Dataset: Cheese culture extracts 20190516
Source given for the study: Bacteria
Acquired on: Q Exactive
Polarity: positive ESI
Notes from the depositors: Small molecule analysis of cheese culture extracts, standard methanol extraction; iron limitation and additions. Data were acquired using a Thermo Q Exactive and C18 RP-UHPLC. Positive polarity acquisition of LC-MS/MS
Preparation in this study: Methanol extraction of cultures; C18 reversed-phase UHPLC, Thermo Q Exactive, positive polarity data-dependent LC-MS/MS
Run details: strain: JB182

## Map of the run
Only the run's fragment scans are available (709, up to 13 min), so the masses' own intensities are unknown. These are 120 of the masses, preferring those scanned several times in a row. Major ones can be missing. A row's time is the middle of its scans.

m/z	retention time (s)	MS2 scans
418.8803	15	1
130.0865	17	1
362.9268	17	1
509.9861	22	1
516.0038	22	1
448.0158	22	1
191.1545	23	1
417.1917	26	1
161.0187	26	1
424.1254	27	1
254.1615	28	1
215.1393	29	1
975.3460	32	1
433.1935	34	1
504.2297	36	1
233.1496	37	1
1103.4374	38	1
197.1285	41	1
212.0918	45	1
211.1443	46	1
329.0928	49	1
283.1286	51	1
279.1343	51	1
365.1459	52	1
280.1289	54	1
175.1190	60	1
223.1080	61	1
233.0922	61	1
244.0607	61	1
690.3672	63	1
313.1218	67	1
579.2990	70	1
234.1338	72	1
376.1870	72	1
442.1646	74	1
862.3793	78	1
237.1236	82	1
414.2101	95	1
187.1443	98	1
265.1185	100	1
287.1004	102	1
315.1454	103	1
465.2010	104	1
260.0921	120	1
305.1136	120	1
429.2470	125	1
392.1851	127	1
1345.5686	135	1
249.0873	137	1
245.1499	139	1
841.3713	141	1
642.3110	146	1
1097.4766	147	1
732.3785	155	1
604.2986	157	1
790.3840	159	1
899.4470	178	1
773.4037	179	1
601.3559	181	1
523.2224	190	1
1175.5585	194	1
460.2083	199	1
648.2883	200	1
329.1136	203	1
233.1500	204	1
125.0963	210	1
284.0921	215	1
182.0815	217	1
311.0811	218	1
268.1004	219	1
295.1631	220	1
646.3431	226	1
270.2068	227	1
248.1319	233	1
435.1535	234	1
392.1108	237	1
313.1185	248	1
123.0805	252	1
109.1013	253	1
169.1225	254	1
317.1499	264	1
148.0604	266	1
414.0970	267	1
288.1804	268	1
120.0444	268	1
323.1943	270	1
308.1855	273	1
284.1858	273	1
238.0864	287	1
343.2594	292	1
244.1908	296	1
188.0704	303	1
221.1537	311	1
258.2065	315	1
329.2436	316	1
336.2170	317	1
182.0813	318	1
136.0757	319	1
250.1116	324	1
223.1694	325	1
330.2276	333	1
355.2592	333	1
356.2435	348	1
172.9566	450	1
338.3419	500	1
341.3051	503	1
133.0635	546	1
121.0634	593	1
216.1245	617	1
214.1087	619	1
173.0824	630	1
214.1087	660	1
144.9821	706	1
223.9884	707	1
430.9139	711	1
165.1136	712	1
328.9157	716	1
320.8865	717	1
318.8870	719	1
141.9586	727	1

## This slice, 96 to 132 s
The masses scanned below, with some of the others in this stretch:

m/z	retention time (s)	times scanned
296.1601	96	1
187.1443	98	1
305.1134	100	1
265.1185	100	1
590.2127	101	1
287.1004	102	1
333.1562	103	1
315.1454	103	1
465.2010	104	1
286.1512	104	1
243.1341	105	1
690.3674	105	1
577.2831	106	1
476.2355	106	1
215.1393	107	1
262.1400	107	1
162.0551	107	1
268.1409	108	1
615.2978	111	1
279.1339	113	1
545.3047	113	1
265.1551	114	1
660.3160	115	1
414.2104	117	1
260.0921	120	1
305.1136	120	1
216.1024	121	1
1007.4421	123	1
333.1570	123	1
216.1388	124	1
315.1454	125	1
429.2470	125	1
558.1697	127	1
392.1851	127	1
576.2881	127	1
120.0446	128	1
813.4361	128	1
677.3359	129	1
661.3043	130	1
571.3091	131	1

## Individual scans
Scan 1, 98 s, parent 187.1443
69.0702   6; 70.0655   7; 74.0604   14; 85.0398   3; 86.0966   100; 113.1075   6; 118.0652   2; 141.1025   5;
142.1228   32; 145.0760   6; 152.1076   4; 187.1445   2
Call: The ion is C9H19N2O2+. Confidence 0.96.
Peak formulas, by exact mass:
- 187.1445 C9H19N2O2+ (precursor)
- 152.1076 C9H14NO+ loss of H2O + NH3
- 142.1228 C8H16NO+ loss of CH3NO
- 141.1025 C7H13N2O+ loss of C2H6O
- 113.1075 C6H13N2+ loss of C3H6O2
- 86.0966 C5H12N+
- 74.0604 C3H8NO+
- 70.0655 C4H8N+
- 69.0702 C5H9+

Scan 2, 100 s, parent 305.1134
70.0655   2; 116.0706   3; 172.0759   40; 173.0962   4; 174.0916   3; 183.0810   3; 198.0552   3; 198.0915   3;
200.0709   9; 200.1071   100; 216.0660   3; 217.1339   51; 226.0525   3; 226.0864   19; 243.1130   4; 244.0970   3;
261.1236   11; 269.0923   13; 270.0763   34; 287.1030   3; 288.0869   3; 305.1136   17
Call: The ion is C15H17N2O5+. Confidence 0.93.
Peak formulas, by exact mass:
- 305.1136 C15H17N2O5+ (precursor)
- 270.0763 C15H12NO4+ loss of H2O + NH3
- 269.0923 C15H13N2O3+ loss of 2 H2O
- 261.1236 C14H17N2O3+ loss of CO2
- 226.0864 C14H12NO2+ loss of CH5NO3
- 217.1339 C13H17N2O+ loss of C2O4
- 200.1071 C13H14NO+
- 200.0709 C12H10NO2+
- 172.0759 C11H10NO+

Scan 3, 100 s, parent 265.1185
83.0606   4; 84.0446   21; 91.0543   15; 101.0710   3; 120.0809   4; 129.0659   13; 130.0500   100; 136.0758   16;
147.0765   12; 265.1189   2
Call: Phenylacetylglutamine, C13H16N2O4, [M+H]+, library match (level 2). SMILES N=C(O)CCC(N=C(O)Cc1ccccc1)C(=O)O.
Peak formulas, by exact mass:
- 265.1189 C13H17N2O4+ (precursor)
- 147.0765 C5H11N2O3+
- 136.0758 C8H10NO+
- 130.0500 C5H8NO3+
- 129.0659 C5H9N2O2+
- 101.0710 C4H9N2O+
- 91.0543 C7H7+ benzyl/tropylium
- 84.0446 C4H6NO+
- 83.0606 C4H7N2+

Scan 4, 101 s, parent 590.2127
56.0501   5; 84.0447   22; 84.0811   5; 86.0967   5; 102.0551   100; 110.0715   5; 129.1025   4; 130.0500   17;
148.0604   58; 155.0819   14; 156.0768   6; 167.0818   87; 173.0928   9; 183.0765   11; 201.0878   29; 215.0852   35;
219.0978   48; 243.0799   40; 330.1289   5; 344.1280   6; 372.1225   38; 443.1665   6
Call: Likely formula C23H35N5O11S ([M+H]+, ion C23H36N5O11S+). Confidence 0.99.
Peak formulas, by exact mass:
- 443.1665 C19H27N2O10+
- 372.1225 C15H22N3O6S+
- 219.0978 C8H15N2O5+
- 201.0878 C8H13N2O4+
- 183.0765 C8H11N2O3+
- 173.0928 C7H13N2O3+
- 167.0818 C8H11N2O2+
- 156.0768 C6H10N3O2+
- 155.0819 C7H11N2O2+
- 148.0604 C5H10NO4+
- 130.0500 C5H8NO3+
- 129.1025 C6H13N2O+
- 110.0715 C5H8N3+
- 102.0551 C4H8NO2+
- 86.0967 C5H12N+
- 84.0811 C5H10N+
- 84.0447 C4H6NO+
- 56.0501 C3H6N+
Candidates for C23H35N5O11S [M+H]+, with the chance of each:
- CSCCC(NC(=O)C1CCC(=O)N1)C(=O)NC(CCC(=O)O)C(=O)NC(C)C(=O)NC(CCC(=O)O)C(=O)O (in silico), p=23%
- not listed, p=77%

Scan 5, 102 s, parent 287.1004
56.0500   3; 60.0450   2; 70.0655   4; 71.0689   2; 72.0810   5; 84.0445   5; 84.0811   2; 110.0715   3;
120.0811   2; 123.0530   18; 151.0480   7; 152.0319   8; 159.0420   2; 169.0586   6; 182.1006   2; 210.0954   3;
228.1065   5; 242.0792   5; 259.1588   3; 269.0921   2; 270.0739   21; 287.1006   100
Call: Elutes with scan 3, and together they fit one molecule, C13H16N2O4, as [M+H]+ there and [M+Na]+ here. C13H16N2O4, seen as [M+Na]+; assigned to Phenylacetylglutamine, NC(=O)CCC(NC(=O)Cc1ccccc1)C(=O)O. Confidence 1.00.
Peak formulas, by exact mass:
- 287.1006 C13H16N2NaO4+ (precursor)
- 270.0739 C13H13NNaO4+ loss of NH3
- 242.0792 C12H13NNaO3+ loss of CH3NO
- 169.0586 C5H10N2NaO3+
- 159.0420 C8H8NaO2+
- 152.0319 C5H7NNaO3+
- 151.0480 C5H8N2NaO2+
- 123.0530 C4H8N2NaO+
- 120.0811 C8H10N+
- 84.0811 C5H10N+
- 84.0445 C4H6NO+
- 72.0810 C4H10N+
- 70.0655 C4H8N+
- 60.0450 C2H6NO+
- 56.0500 C3H6N+
Candidates for C13H16N2O4 [M+Na]+, with the chance of each:
- Phenylacetylglutamine, NC(=O)CCC(NC(=O)Cc1ccccc1)C(=O)O, p=100%
- not listed, p=0%

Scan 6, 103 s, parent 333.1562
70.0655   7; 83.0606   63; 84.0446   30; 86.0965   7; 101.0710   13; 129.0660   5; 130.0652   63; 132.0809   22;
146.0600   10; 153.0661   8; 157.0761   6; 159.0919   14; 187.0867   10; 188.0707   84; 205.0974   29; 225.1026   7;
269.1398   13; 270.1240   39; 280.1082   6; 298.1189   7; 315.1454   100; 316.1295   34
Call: [M+H]+ of C16H20N4O4; a weak lead is Glutaminyl-tryptophan, NC(=O)CCC(N)C(=O)NC(Cc1c[nH]c2ccccc12)C(=O)O or something close to it. Confidence 0.65.
Peak formulas, by exact mass:
- 316.1295 C16H18N3O4+ loss of NH3
- 315.1454 C16H19N4O3+ loss of H2O
- 298.1189 C16H16N3O3+ loss of H2O + NH3
- 280.1082 C16H14N3O2+ loss of 2 H2O + NH3
- 270.1240 C15H16N3O2+ loss of CH5NO2
- 269.1398 C15H17N4O+ loss of CH2O2 + H2O
- 225.1026 C14H13N2O+
- 205.0974 C11H13N2O2+
- 188.0707 C11H10NO2+
- 187.0867 C11H11N2O+
- 159.0919 C10H11N2+
- 157.0761 C10H9N2+
- 153.0661 C7H9N2O2+
- 146.0600 C9H8NO+
- 132.0809 C9H10N+
- 130.0652 C9H8N+
- 129.0660 C5H9N2O2+
- 101.0710 C4H9N2O+
- 86.0965 C5H12N+
- 84.0446 C4H6NO+
- 83.0606 C4H7N2+
- 70.0655 C4H8N+

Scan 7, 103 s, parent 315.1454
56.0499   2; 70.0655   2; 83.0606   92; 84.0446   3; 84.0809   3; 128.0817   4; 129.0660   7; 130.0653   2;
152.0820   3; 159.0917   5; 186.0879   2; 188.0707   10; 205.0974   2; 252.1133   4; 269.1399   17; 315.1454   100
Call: Comes out with scan 6, and the two masses fit one molecule, C16H20N4O4, as [M+H]+ there and [M+H-H2O]+ here. That would make the ion C16H19N4O3+.
Peak formulas, by exact mass:
- 315.1454 C16H19N4O3+ (precursor)
- 269.1399 C15H17N4O+ loss of CH2O2
- 252.1133 C15H14N3O+ loss of CH5NO2
- 188.0707 C11H10NO2+
- 159.0917 C10H11N2+
- 129.0660 C5H9N2O2+
- 128.0817 C5H10N3O+
- 83.0606 C4H7N2+

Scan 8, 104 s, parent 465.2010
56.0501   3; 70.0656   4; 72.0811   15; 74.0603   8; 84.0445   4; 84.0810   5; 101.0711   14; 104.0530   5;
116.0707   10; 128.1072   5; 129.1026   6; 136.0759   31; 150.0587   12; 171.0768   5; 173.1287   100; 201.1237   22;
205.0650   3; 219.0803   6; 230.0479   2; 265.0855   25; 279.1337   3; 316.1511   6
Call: Likely formula C18H32N4O8S ([M+H]+, ion C18H33N4O8S+). Confidence 0.99.
Peak formulas, by exact mass:
- 316.1511 C13H22N3O6+
- 265.0855 C9H17N2O5S+
- 201.1237 C9H17N2O3+
- 173.1287 C8H17N2O2+
- 171.0768 C7H11N2O3+
- 150.0587 C5H12NO2S+
- 136.0759 C8H10NO+
- 129.1026 C6H13N2O+
- 128.1072 C7H14NO+
- 116.0707 C5H10NO2+
- 104.0530 C4H10NS+
- 101.0711 C4H9N2O+
- 84.0810 C5H10N+
- 74.0603 C3H8NO+
- 72.0811 C4H10N+
Candidates for C18H32N4O8S [M+H]+, with the chance of each:
- CSCCC(NC(=O)C(CC(=O)O)NC(=O)C(NC(=O)C(N)C(C)O)C(C)C)C(=O)O (in silico), p=21%
- not listed, p=79%

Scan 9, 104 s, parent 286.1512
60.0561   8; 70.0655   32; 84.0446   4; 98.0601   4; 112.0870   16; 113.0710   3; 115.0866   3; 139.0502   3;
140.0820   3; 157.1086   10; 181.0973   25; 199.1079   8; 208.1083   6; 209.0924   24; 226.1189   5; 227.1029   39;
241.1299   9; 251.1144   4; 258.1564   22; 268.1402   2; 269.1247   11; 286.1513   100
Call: The ion is C11H20N5O4+. Confidence 0.97. Class: Carboxylic acids and derivatives.
Peak formulas, by exact mass:
- 286.1513 C11H20N5O4+ (precursor)
- 269.1247 C11H17N4O4+ loss of NH3
- 268.1402 C11H18N5O3+ loss of H2O
- 258.1564 C10H20N5O3+ loss of CO
- 251.1144 C11H15N4O3+ loss of H2O + NH3
- 241.1299 C10H17N4O3+ loss of CH3NO
- 227.1029 C10H15N2O4+ loss of CH5N3
- 226.1189 C10H16N3O3+ loss of CH4N2O
- 209.0924 C10H13N2O3+ loss of CH7N3O
- 208.1083 C10H14N3O2+ loss of CH6N2O2
- 199.1079 C9H15N2O3+ loss of C2H5N3O
- 181.0973 C9H13N2O2+
- 157.1086 C6H13N4O+
- 140.0820 C6H10N3O+
- 139.0502 C6H7N2O2+
- 115.0866 C5H11N2O+
- 113.0710 C5H9N2O+
- 112.0870 C5H10N3+
- 98.0601 C5H8NO+
- 84.0446 C4H6NO+
- 70.0655 C4H8N+
Candidates for C11H19N5O4 [M+H]+, with the chance of each:
- cyclo(L-arginyl-glutamyl), N=C(N)NCCCC1NC(=O)C(CCC(=O)O)NC1=O, p=34%
- NC(N)=NCCCC(NC(=O)C1CCC(=O)N1)C(=O)O, p=4%
- CC1OC(=O)C(CCCNC(=N)N)NC(=O)CNC1=O (in silico), p=3%
- not listed, p=59%

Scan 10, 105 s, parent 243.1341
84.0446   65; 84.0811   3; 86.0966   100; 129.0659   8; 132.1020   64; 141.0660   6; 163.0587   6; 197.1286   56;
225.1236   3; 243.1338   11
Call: Likely formula C11H18N2O4 ([M+H]+, ion C11H19N2O4+). Confidence 0.83.
Peak formulas, by exact mass:
- 243.1338 C11H19N2O4+ (precursor)
- 197.1286 C10H17N2O2+ loss of CH2O2
- 141.0660 C6H9N2O2+
- 132.1020 C6H14NO2+
- 129.0659 C5H9N2O2+
- 86.0966 C5H12N+
- 84.0446 C4H6NO+
Candidates for C11H18N2O4 [M+H]+, with the chance of each:
- 3-(5-butan-2-yl-3,6-dioxopiperazin-2-yl)propanoic acid, CCC(C)C1NC(=O)C(CCC(=O)O)NC1=O, p=4%
- PyroglutamylIsoleucine, CCC(C)C(NC(=O)C1CCC(=O)N1)C(=O)O, p=4%
- Pyroglutamylleucine, CC(C)CC(NC(=O)C1CCC(=O)N1)C(=O)O, p=4%
- not listed, p=88%

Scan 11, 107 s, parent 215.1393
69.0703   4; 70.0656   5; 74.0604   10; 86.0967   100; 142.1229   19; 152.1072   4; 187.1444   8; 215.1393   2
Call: The ion is C10H19N2O3+. Confidence 1.00. Class: Carboxylic acids and derivatives.
Peak formulas, by exact mass:
- 215.1393 C10H19N2O3+ (precursor)
- 187.1444 C9H19N2O2+ loss of CO
- 152.1072 C9H14NO+ loss of CH5NO2
- 142.1229 C8H16NO+ loss of C2H3NO2
- 86.0967 C5H12N+
- 74.0604 C3H8NO+
- 70.0656 C4H8N+
- 69.0703 C5H9+

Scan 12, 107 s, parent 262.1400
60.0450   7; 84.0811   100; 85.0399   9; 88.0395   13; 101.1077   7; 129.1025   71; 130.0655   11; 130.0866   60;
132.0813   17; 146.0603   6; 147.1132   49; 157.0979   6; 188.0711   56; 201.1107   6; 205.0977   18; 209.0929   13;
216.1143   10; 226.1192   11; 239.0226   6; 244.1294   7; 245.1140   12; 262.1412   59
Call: Ion formula probably C10H20N3O5+. This spectrum alone may not be enough to confirm it. Confidence 0.73.
Peak formulas, by exact mass:
- 262.1412 C10H20N3O5+ (precursor)
- 245.1140 C10H17N2O5+ loss of NH3
- 244.1294 C10H18N3O4+ loss of H2O
- 226.1192 C10H16N3O3+ loss of 2 H2O
- 209.0929 C10H13N2O3+ loss of 2 H2O + NH3
- 157.0979 C7H13N2O2+
- 147.1132 C6H15N2O2+
- 146.0603 C9H8NO+
- 132.0813 C9H10N+
- 130.0866 C6H12NO2+
- 130.0655 C9H8N+
- 129.1025 C6H13N2O+
- 101.1077 C5H13N2+
- 88.0395 C3H6NO2+
- 85.0399 C3H5N2O+
- 84.0811 C5H10N+
- 60.0450 C2H6NO+

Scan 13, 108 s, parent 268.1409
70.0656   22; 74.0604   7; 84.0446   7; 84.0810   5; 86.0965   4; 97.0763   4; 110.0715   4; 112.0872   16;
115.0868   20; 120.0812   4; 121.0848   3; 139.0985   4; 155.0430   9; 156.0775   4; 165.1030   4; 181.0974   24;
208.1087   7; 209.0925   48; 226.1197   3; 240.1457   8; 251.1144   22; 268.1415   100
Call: Ion formula probably C11H18N5O3+. Confidence 0.80.
Peak formulas, by exact mass:
- 268.1415 C11H18N5O3+ (precursor)
- 251.1144 C11H15N4O3+ loss of NH3
- 240.1457 C10H18N5O2+ loss of CO
- 226.1197 C10H16N3O3+ loss of CH2N2
- 209.0925 C10H13N2O3+ loss of CH5N3
- 208.1087 C10H14N3O2+ loss of CH4N2O
- 181.0974 C9H13N2O2+ loss of C2H5N3O
- 165.1030 C9H13N2O+
- 156.0775 C6H10N3O2+
- 139.0985 C6H11N4+
- 120.0812 C8H10N+
- 115.0868 C5H11N2O+
- 112.0872 C5H10N3+
- 110.0715 C5H8N3+
- 97.0763 C5H9N2+
- 86.0965 C5H12N+
- 84.0810 C5H10N+
- 84.0446 C4H6NO+
- 74.0604 C3H8NO+
- 70.0656 C4H8N+

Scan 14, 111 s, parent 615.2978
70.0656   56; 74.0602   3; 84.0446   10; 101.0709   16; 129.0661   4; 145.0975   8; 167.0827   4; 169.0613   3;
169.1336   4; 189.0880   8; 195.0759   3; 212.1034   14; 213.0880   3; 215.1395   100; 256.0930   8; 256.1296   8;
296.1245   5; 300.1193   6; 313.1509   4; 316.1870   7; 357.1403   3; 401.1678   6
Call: Low-mass fragments fit 145.0975 C6H13N2O2+, 101.0709 C4H9N2O+, 84.0446 C4H6NO+, 70.0656 C4H8N+. Often a marker: 70.0656 (proline immonium); isomers are possible. Formula: undetermined. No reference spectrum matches.

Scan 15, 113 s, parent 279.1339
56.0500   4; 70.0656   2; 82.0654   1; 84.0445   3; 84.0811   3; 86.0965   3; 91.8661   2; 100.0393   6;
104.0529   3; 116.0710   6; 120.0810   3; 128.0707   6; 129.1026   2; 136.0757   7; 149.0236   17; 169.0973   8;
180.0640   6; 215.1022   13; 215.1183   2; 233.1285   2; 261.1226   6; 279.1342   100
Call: Likely formula C14H18N2O4 ([M+H]+, ion C14H19N2O4+). Confidence 0.80.
Peak formulas, by exact mass:
- 279.1342 C14H19N2O4+ (precursor)
- 233.1285 C13H17N2O2+ loss of CH2O2
- 215.1183 C13H15N2O+ loss of CH2O2 + H2O
- 215.1022 C9H15N2O4+ loss of C5H4
- 169.0973 C8H13N2O2+
- 149.0236 C8H5O3+
- 136.0757 C8H10NO+
- 129.1026 C6H13N2O+
- 128.0707 C6H10NO2+
- 120.0810 C8H10N+
- 116.0710 C5H10NO2+
- 100.0393 C4H6NO2+
- 86.0965 C5H12N+
- 84.0811 C5H10N+
- 84.0445 C4H6NO+
- 82.0654 C5H8N+
- 70.0656 C4H8N+
- 56.0500 C3H6N+

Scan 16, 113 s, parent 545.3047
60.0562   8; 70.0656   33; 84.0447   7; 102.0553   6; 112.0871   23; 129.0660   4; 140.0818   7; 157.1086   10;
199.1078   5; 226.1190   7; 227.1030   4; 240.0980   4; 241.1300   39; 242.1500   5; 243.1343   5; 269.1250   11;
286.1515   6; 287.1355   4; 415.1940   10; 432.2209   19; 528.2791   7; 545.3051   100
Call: Likely formula C22H40N8O8 ([M+H]+, ion C22H41N8O8+). Confidence 0.98.
Peak formulas, by exact mass:
- 545.3051 C22H41N8O8+ (precursor)
- 528.2791 C22H38N7O8+ loss of NH3
- 432.2209 C16H30N7O7+
- 415.1940 C16H27N6O7+
- 287.1355 C11H19N4O5+
- 286.1515 C11H20N5O4+
- 269.1250 C11H17N4O4+
- 242.1500 C11H20N3O3+
- 241.1300 C10H17N4O3+
- 240.0980 C10H14N3O4+
- 227.1030 C10H15N2O4+
- 226.1190 C10H16N3O3+
- 199.1078 C9H15N2O3+
- 157.1086 C6H13N4O+
- 140.0818 C6H10N3O+
- 129.0660 C5H9N2O2+
- 112.0871 C5H10N3+
- 102.0553 C4H8NO2+
- 84.0447 C4H6NO+
- 70.0656 C4H8N+

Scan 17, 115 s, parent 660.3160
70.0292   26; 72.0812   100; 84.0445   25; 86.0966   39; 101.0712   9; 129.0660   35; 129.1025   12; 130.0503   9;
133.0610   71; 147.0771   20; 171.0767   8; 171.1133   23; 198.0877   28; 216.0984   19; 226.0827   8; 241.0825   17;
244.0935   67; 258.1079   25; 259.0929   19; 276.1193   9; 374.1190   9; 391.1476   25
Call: Low-mass fragments fit 171.1133 C8H15N2O2+, 171.0767 C7H11N2O3+, 147.0771 C5H11N2O3+, 130.0503 C5H8NO3+, 129.1025 C6H13N2O+, 129.0660 C5H9N2O2+, 101.0712 C4H9N2O+, 86.0966 C5H12N+, 84.0445 C4H6NO+, 72.0812 C4H10N+, 70.0292 C3H4NO+. Often a marker: 86.0966 (leucine or isoleucine immonium), 84.0445 (glutamate or glutamine fragment); isomers are possible. Ranked ion formulas (unconfirmed): C30H50N3O11S+, score 0.27. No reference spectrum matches.

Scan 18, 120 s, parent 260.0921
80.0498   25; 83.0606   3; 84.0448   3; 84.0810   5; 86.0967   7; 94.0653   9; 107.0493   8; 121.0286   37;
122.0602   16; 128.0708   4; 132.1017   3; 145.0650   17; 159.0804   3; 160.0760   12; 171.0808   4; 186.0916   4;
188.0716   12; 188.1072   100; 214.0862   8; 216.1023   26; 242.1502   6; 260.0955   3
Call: The ion is C14H14NO4+. Confidence 0.96.
Peak formulas, by exact mass:
- 216.1023 C13H14NO2+ loss of CO2
- 214.0862 C13H12NO2+ loss of CH2O2
- 188.1072 C12H14NO+ loss of C2O3
- 188.0716 C11H10NO2+ loss of C3H4O2
- 160.0760 C10H10NO+
- 145.0650 C10H9O+
- 128.0708 C6H10NO2+
- 122.0602 C7H8NO+
- 121.0286 C7H5O2+
- 107.0493 C7H7O+
- 94.0653 C6H8N+
- 80.0498 C5H6N+

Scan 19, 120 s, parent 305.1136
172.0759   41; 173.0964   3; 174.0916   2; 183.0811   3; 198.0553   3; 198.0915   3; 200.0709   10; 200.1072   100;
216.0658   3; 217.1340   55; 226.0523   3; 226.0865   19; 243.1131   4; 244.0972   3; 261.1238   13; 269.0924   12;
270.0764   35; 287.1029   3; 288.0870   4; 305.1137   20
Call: The ion is C15H17N2O5+. Confidence 0.93.
Peak formulas, by exact mass:
- 305.1137 C15H17N2O5+ (precursor)
- 270.0764 C15H12NO4+ loss of H2O + NH3
- 269.0924 C15H13N2O3+ loss of 2 H2O
- 261.1238 C14H17N2O3+ loss of CO2
- 226.0865 C14H12NO2+ loss of CH5NO3
- 217.1340 C13H17N2O+ loss of C2O4
- 200.1072 C13H14NO+
- 200.0709 C12H10NO2+
- 172.0759 C11H10NO+

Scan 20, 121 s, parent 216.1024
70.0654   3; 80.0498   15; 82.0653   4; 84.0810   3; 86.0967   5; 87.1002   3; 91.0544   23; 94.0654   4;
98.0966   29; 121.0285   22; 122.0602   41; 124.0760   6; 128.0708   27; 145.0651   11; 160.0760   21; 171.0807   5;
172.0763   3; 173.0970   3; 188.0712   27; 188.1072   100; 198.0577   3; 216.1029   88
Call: The ion is C13H14NO2+. Confidence 0.98.
Peak formulas, by exact mass:
- 216.1029 C13H14NO2+ (precursor)
- 188.1072 C12H14NO+ loss of CO
- 188.0712 C11H10NO2+ loss of C2H4
- 171.0807 C12H11O+ loss of CH3NO
- 160.0760 C10H10NO+ loss of C3H4O
- 145.0651 C10H9O+ loss of C3H5NO
- 128.0708 C6H10NO2+ loss of C7H4
- 124.0760 C7H10NO+ loss of C6H4O
- 122.0602 C7H8NO+ loss of C6H6O
- 121.0285 C7H5O2+ loss of C6H9N
- 94.0654 C6H8N+
- 91.0544 C7H7+
- 82.0653 C5H8N+
- 80.0498 C5H6N+

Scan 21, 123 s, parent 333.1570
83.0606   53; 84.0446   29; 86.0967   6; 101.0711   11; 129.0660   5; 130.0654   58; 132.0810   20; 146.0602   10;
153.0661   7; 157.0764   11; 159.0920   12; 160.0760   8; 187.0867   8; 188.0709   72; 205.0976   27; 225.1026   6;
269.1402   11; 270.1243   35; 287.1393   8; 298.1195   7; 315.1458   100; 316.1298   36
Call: [M+H]+ of C16H20N4O4; a weak lead is Glutaminyl-tryptophan, NC(=O)CCC(N)C(=O)NC(Cc1c[nH]c2ccccc12)C(=O)O or something close to it. Confidence 0.65.
Peak formulas, by exact mass:
- 316.1298 C16H18N3O4+ loss of NH3
- 315.1458 C16H19N4O3+ loss of H2O
- 298.1195 C16H16N3O3+ loss of H2O + NH3
- 270.1243 C15H16N3O2+ loss of CH5NO2
- 269.1402 C15H17N4O+ loss of CH2O2 + H2O
- 225.1026 C14H13N2O+
- 205.0976 C11H13N2O2+
- 188.0709 C11H10NO2+
- 187.0867 C11H11N2O+
- 160.0760 C10H10NO+
- 159.0920 C10H11N2+
- 157.0764 C10H9N2+
- 153.0661 C7H9N2O2+
- 146.0602 C9H8NO+
- 132.0810 C9H10N+
- 130.0654 C9H8N+
- 129.0660 C5H9N2O2+
- 101.0711 C4H9N2O+
- 86.0967 C5H12N+
- 84.0446 C4H6NO+
- 83.0606 C4H7N2+

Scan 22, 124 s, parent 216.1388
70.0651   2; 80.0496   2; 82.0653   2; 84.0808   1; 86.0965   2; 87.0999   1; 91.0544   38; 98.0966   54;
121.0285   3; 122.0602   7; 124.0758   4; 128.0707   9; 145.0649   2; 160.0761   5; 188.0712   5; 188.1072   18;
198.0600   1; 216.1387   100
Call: The ion is C14H18NO+. Confidence 0.97.
Peak formulas, by exact mass:
- 216.1387 C14H18NO+ (precursor)
- 188.1072 C12H14NO+ loss of C2H4
- 160.0761 C10H10NO+ loss of C4H8
- 124.0758 C7H10NO+ loss of C7H8
- 122.0602 C7H8NO+ loss of C7H10
- 98.0966 C6H12N+
- 91.0544 C7H7+

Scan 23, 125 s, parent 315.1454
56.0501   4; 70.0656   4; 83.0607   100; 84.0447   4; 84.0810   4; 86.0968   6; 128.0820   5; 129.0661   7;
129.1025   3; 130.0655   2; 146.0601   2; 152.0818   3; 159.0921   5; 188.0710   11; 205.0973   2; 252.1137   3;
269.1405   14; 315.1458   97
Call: Appears at about the same time as scan 21, and together they fit one molecule, C16H20N4O4, as [M+H]+ there and [M+H-H2O]+ here. That would make the ion C16H19N4O3+.
Peak formulas, by exact mass:
- 315.1458 C16H19N4O3+ (precursor)
- 269.1405 C15H17N4O+ loss of CH2O2
- 188.0710 C11H10NO2+
- 159.0921 C10H11N2+
- 129.0661 C5H9N2O2+
- 128.0820 C5H10N3O+
- 86.0968 C5H12N+
- 84.0810 C5H10N+
- 84.0447 C4H6NO+
- 83.0607 C4H7N2+
- 70.0656 C4H8N+

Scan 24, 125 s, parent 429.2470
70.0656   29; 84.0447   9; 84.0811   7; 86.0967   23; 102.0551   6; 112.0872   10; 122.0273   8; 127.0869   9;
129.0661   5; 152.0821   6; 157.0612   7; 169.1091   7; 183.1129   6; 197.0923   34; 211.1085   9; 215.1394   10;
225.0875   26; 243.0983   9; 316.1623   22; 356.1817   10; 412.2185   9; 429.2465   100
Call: Ion formula probably C18H33N6O6+. A better scan would help confirm this. Confidence 0.65.
Peak formulas, by exact mass:
- 429.2465 C18H33N6O6+ (precursor)
- 412.2185 C18H30N5O6+ loss of NH3
- 356.1817 C16H26N3O6+ loss of C2H7N3
- 316.1623 C12H22N5O5+
- 243.0983 C10H15N2O5+
- 225.0875 C10H13N2O4+
- 215.1394 C10H19N2O3+
- 211.1085 C10H15N2O3+
- 197.0923 C9H13N2O3+
- 183.1129 C9H15N2O2+
- 169.1091 C7H13N4O+
- 157.0612 C6H9N2O3+
- 152.0821 C7H10N3O+
- 129.0661 C5H9N2O2+
- 127.0869 C6H11N2O+
- 112.0872 C5H10N3+
- 102.0551 C4H8NO2+
- 86.0967 C5H12N+
- 84.0811 C5H10N+
- 84.0447 C4H6NO+
- 70.0656 C4H8N+

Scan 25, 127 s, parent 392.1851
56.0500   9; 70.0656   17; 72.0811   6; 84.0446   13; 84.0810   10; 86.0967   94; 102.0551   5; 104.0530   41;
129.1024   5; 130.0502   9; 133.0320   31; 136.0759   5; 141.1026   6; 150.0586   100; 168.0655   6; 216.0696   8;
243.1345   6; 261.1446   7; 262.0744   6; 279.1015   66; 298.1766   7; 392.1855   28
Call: Likely formula C16H29N3O6S ([M+H]+, ion C16H30N3O6S+). Confidence 0.97.
Peak formulas, by exact mass:
- 392.1855 C16H30N3O6S+ (precursor)
- 298.1766 C14H24N3O4+ loss of C2H6O2S
- 279.1015 C10H19N2O5S+
- 262.0744 C10H16NO5S+
- 261.1446 C11H21N2O5+
- 243.1345 C11H19N2O4+
- 216.0696 C9H14NO3S+
- 168.0655 C8H10NO3+
- 150.0586 C5H12NO2S+
- 141.1026 C7H13N2O+
- 136.0759 C8H10NO+
- 133.0320 C5H9O2S+
- 130.0502 C5H8NO3+
- 129.1024 C6H13N2O+
- 104.0530 C4H10NS+
- 102.0551 C4H8NO2+
- 86.0967 C5H12N+
- 84.0810 C5H10N+
- 84.0446 C4H6NO+
- 72.0811 C4H10N+
- 70.0656 C4H8N+
- 56.0500 C3H6N+
Candidates for C16H29N3O6S [M+H]+, with the chance of each:
- CCC(C)C(N)C(=O)NC(CCC(=O)NC(CCSC)C(=O)O)C(=O)O (in silico), p=8%
- CSCCC(NC(=O)CCC(NC(=O)C(N)CC(C)C)C(=O)O)C(=O)O (in silico), p=6%
- not listed, p=86%

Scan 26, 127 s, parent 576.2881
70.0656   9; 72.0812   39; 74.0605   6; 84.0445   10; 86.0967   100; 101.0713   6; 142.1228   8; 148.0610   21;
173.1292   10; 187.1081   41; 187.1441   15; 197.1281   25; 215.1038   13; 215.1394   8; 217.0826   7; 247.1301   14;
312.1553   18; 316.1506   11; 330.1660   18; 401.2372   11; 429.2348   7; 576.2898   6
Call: Low-mass fragments fit 173.1292 C8H17N2O2+, 148.0610 C5H10NO4+, 142.1228 C8H16NO+, 101.0713 C4H9N2O+, 86.0967 C5H12N+, 84.0445 C4H6NO+, 74.0605 C3H8NO+, 72.0812 C4H10N+, 70.0656 C4H8N+. Often a marker: 86.0967 (leucine or isoleucine immonium); isomers are possible. Formula: undetermined. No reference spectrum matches.

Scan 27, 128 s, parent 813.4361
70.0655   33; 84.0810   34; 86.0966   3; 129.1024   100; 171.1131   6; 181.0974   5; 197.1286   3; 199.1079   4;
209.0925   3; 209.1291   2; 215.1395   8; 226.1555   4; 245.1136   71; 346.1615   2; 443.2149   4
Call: Low-mass fragments fit 171.1131 C8H15N2O2+, 129.1024 C6H13N2O+, 84.0810 C5H10N+, 70.0655 C4H8N+. Often a marker: 84.0810 (lysine or pipecolate immonium), 70.0655 (proline immonium); isomers are possible. Formula: undetermined. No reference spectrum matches.

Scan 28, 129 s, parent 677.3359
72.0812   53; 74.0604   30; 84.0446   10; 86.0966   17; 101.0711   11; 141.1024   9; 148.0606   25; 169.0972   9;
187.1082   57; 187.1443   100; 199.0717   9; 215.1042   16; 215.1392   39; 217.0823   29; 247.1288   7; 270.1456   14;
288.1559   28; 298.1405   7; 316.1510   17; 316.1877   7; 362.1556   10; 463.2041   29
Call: Likely formula C28H48N6O13 ([M+H]+, ion C28H49N6O13+). Confidence 0.97.
Peak formulas, by exact mass:
- 463.2041 C18H31N4O10+
- 316.1877 C14H26N3O5+
- 316.1510 C13H22N3O6+
- 298.1405 C13H20N3O5+
- 288.1559 C12H22N3O5+
- 270.1456 C12H20N3O4+
- 247.1288 C10H19N2O5+
- 217.0823 C8H13N2O5+
- 215.1392 C10H19N2O3+
- 215.1042 C10H11N6+
- 199.0717 C8H11N2O4+
- 187.1443 C9H19N2O2+
- 187.1082 C8H15N2O3+
- 169.0972 C8H13N2O2+
- 148.0606 C5H10NO4+
- 141.1024 C7H13N2O+
- 101.0711 C4H9N2O+
- 86.0966 C5H12N+
- 84.0446 C4H6NO+
- 74.0604 C3H8NO+
- 72.0812 C4H10N+

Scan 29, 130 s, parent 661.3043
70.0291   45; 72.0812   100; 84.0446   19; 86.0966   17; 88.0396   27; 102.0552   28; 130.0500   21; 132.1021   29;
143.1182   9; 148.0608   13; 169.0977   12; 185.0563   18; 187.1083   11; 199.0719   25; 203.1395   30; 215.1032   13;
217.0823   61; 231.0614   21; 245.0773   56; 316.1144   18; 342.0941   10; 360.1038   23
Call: Likely formula C27H44N6O13 ([M+H]+, ion C27H45N6O13+). Confidence 0.99.
Peak formulas, by exact mass:
- 360.1038 C13H18N3O9+
- 342.0941 C13H16N3O8+
- 316.1144 C12H18N3O7+
- 245.0773 C9H13N2O6+
- 231.0614 C8H11N2O6+
- 217.0823 C8H13N2O5+
- 215.1032 C9H15N2O4+
- 203.1395 C9H19N2O3+
- 187.1083 C8H15N2O3+
- 169.0977 C8H13N2O2+
- 148.0608 C5H10NO4+
- 143.1182 C7H15N2O+
- 132.1021 C6H14NO2+
- 130.0500 C5H8NO3+
- 102.0552 C4H8NO2+
- 88.0396 C3H6NO2+
- 86.0966 C5H12N+
- 84.0446 C4H6NO+
- 72.0812 C4H10N+
- 70.0291 C3H4NO+

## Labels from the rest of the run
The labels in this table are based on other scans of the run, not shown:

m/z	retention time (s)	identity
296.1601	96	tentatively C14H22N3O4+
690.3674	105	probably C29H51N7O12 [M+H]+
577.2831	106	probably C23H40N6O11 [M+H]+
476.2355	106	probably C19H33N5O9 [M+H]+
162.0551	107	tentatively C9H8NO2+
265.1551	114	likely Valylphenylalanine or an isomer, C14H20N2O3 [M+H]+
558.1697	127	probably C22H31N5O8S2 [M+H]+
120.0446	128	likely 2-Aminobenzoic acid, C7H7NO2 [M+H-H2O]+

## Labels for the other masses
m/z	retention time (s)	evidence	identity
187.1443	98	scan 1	C9H19N2O2+
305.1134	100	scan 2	C15H17N2O5+
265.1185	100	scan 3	putatively Phenylacetylglutamine, C13H16N2O4 [M+H]+
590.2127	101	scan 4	probably C23H35N5O11S [M+H]+
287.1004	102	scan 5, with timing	probably [M+Na]+ of the molecule that gives 265.1185 (putatively Phenylacetylglutamine)
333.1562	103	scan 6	tentatively Glutaminyl-tryptophan or an isomer, C16H20N4O4 [M+H]+
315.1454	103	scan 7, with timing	probably [M+H-H2O]+ of the molecule that gives 333.1562 (tentatively Glutaminyl-tryptophan or an isomer)
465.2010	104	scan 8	probably C18H32N4O8S [M+H]+
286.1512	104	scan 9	C11H20N5O4+
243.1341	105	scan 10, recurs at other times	probably C11H18N2O4 [M+H]+ (perhaps background, or a peak's tail)
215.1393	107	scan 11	C10H19N2O3+
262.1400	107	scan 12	tentatively C10H20N3O5+
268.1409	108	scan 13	tentatively C11H18N5O3+
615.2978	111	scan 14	unknown
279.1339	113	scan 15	probably C14H18N2O4 [M+H]+
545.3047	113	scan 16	probably C22H40N8O8 [M+H]+
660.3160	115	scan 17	unknown
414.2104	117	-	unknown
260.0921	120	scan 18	C14H14NO4+
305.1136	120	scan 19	C15H17N2O5+
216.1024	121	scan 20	C13H14NO2+
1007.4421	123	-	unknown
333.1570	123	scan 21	tentatively Glutaminyl-tryptophan or an isomer, C16H20N4O4 [M+H]+
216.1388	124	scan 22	C14H18NO+
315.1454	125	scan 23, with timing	probably [M+H-H2O]+ of the molecule that gives 333.1570 (tentatively Glutaminyl-tryptophan or an isomer)
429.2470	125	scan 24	tentatively C18H33N6O6+
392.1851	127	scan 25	probably C16H29N3O6S [M+H]+
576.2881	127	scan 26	unknown
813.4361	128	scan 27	unknown
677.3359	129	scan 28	probably C28H48N6O13 [M+H]+
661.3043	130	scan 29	probably C27H44N6O13 [M+H]+
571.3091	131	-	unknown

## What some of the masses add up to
- At 100 s, 2 masses probably come from one molecule, putatively Phenylacetylglutamine (C13H16N2O4): 265.1185 [M+H]+ and 287.1004 [M+Na]+.
- At 103 s, 2 masses probably come from one molecule, tentatively Glutaminyl-tryptophan or an isomer (C16H20N4O4): 333.1562 [M+H]+ and 315.1454 [M+H-H2O]+.
- At 123 s, 2 masses probably come from one molecule, tentatively Glutaminyl-tryptophan or an isomer (C16H20N4O4): 333.1570 [M+H]+ and 315.1454 [M+H-H2O]+.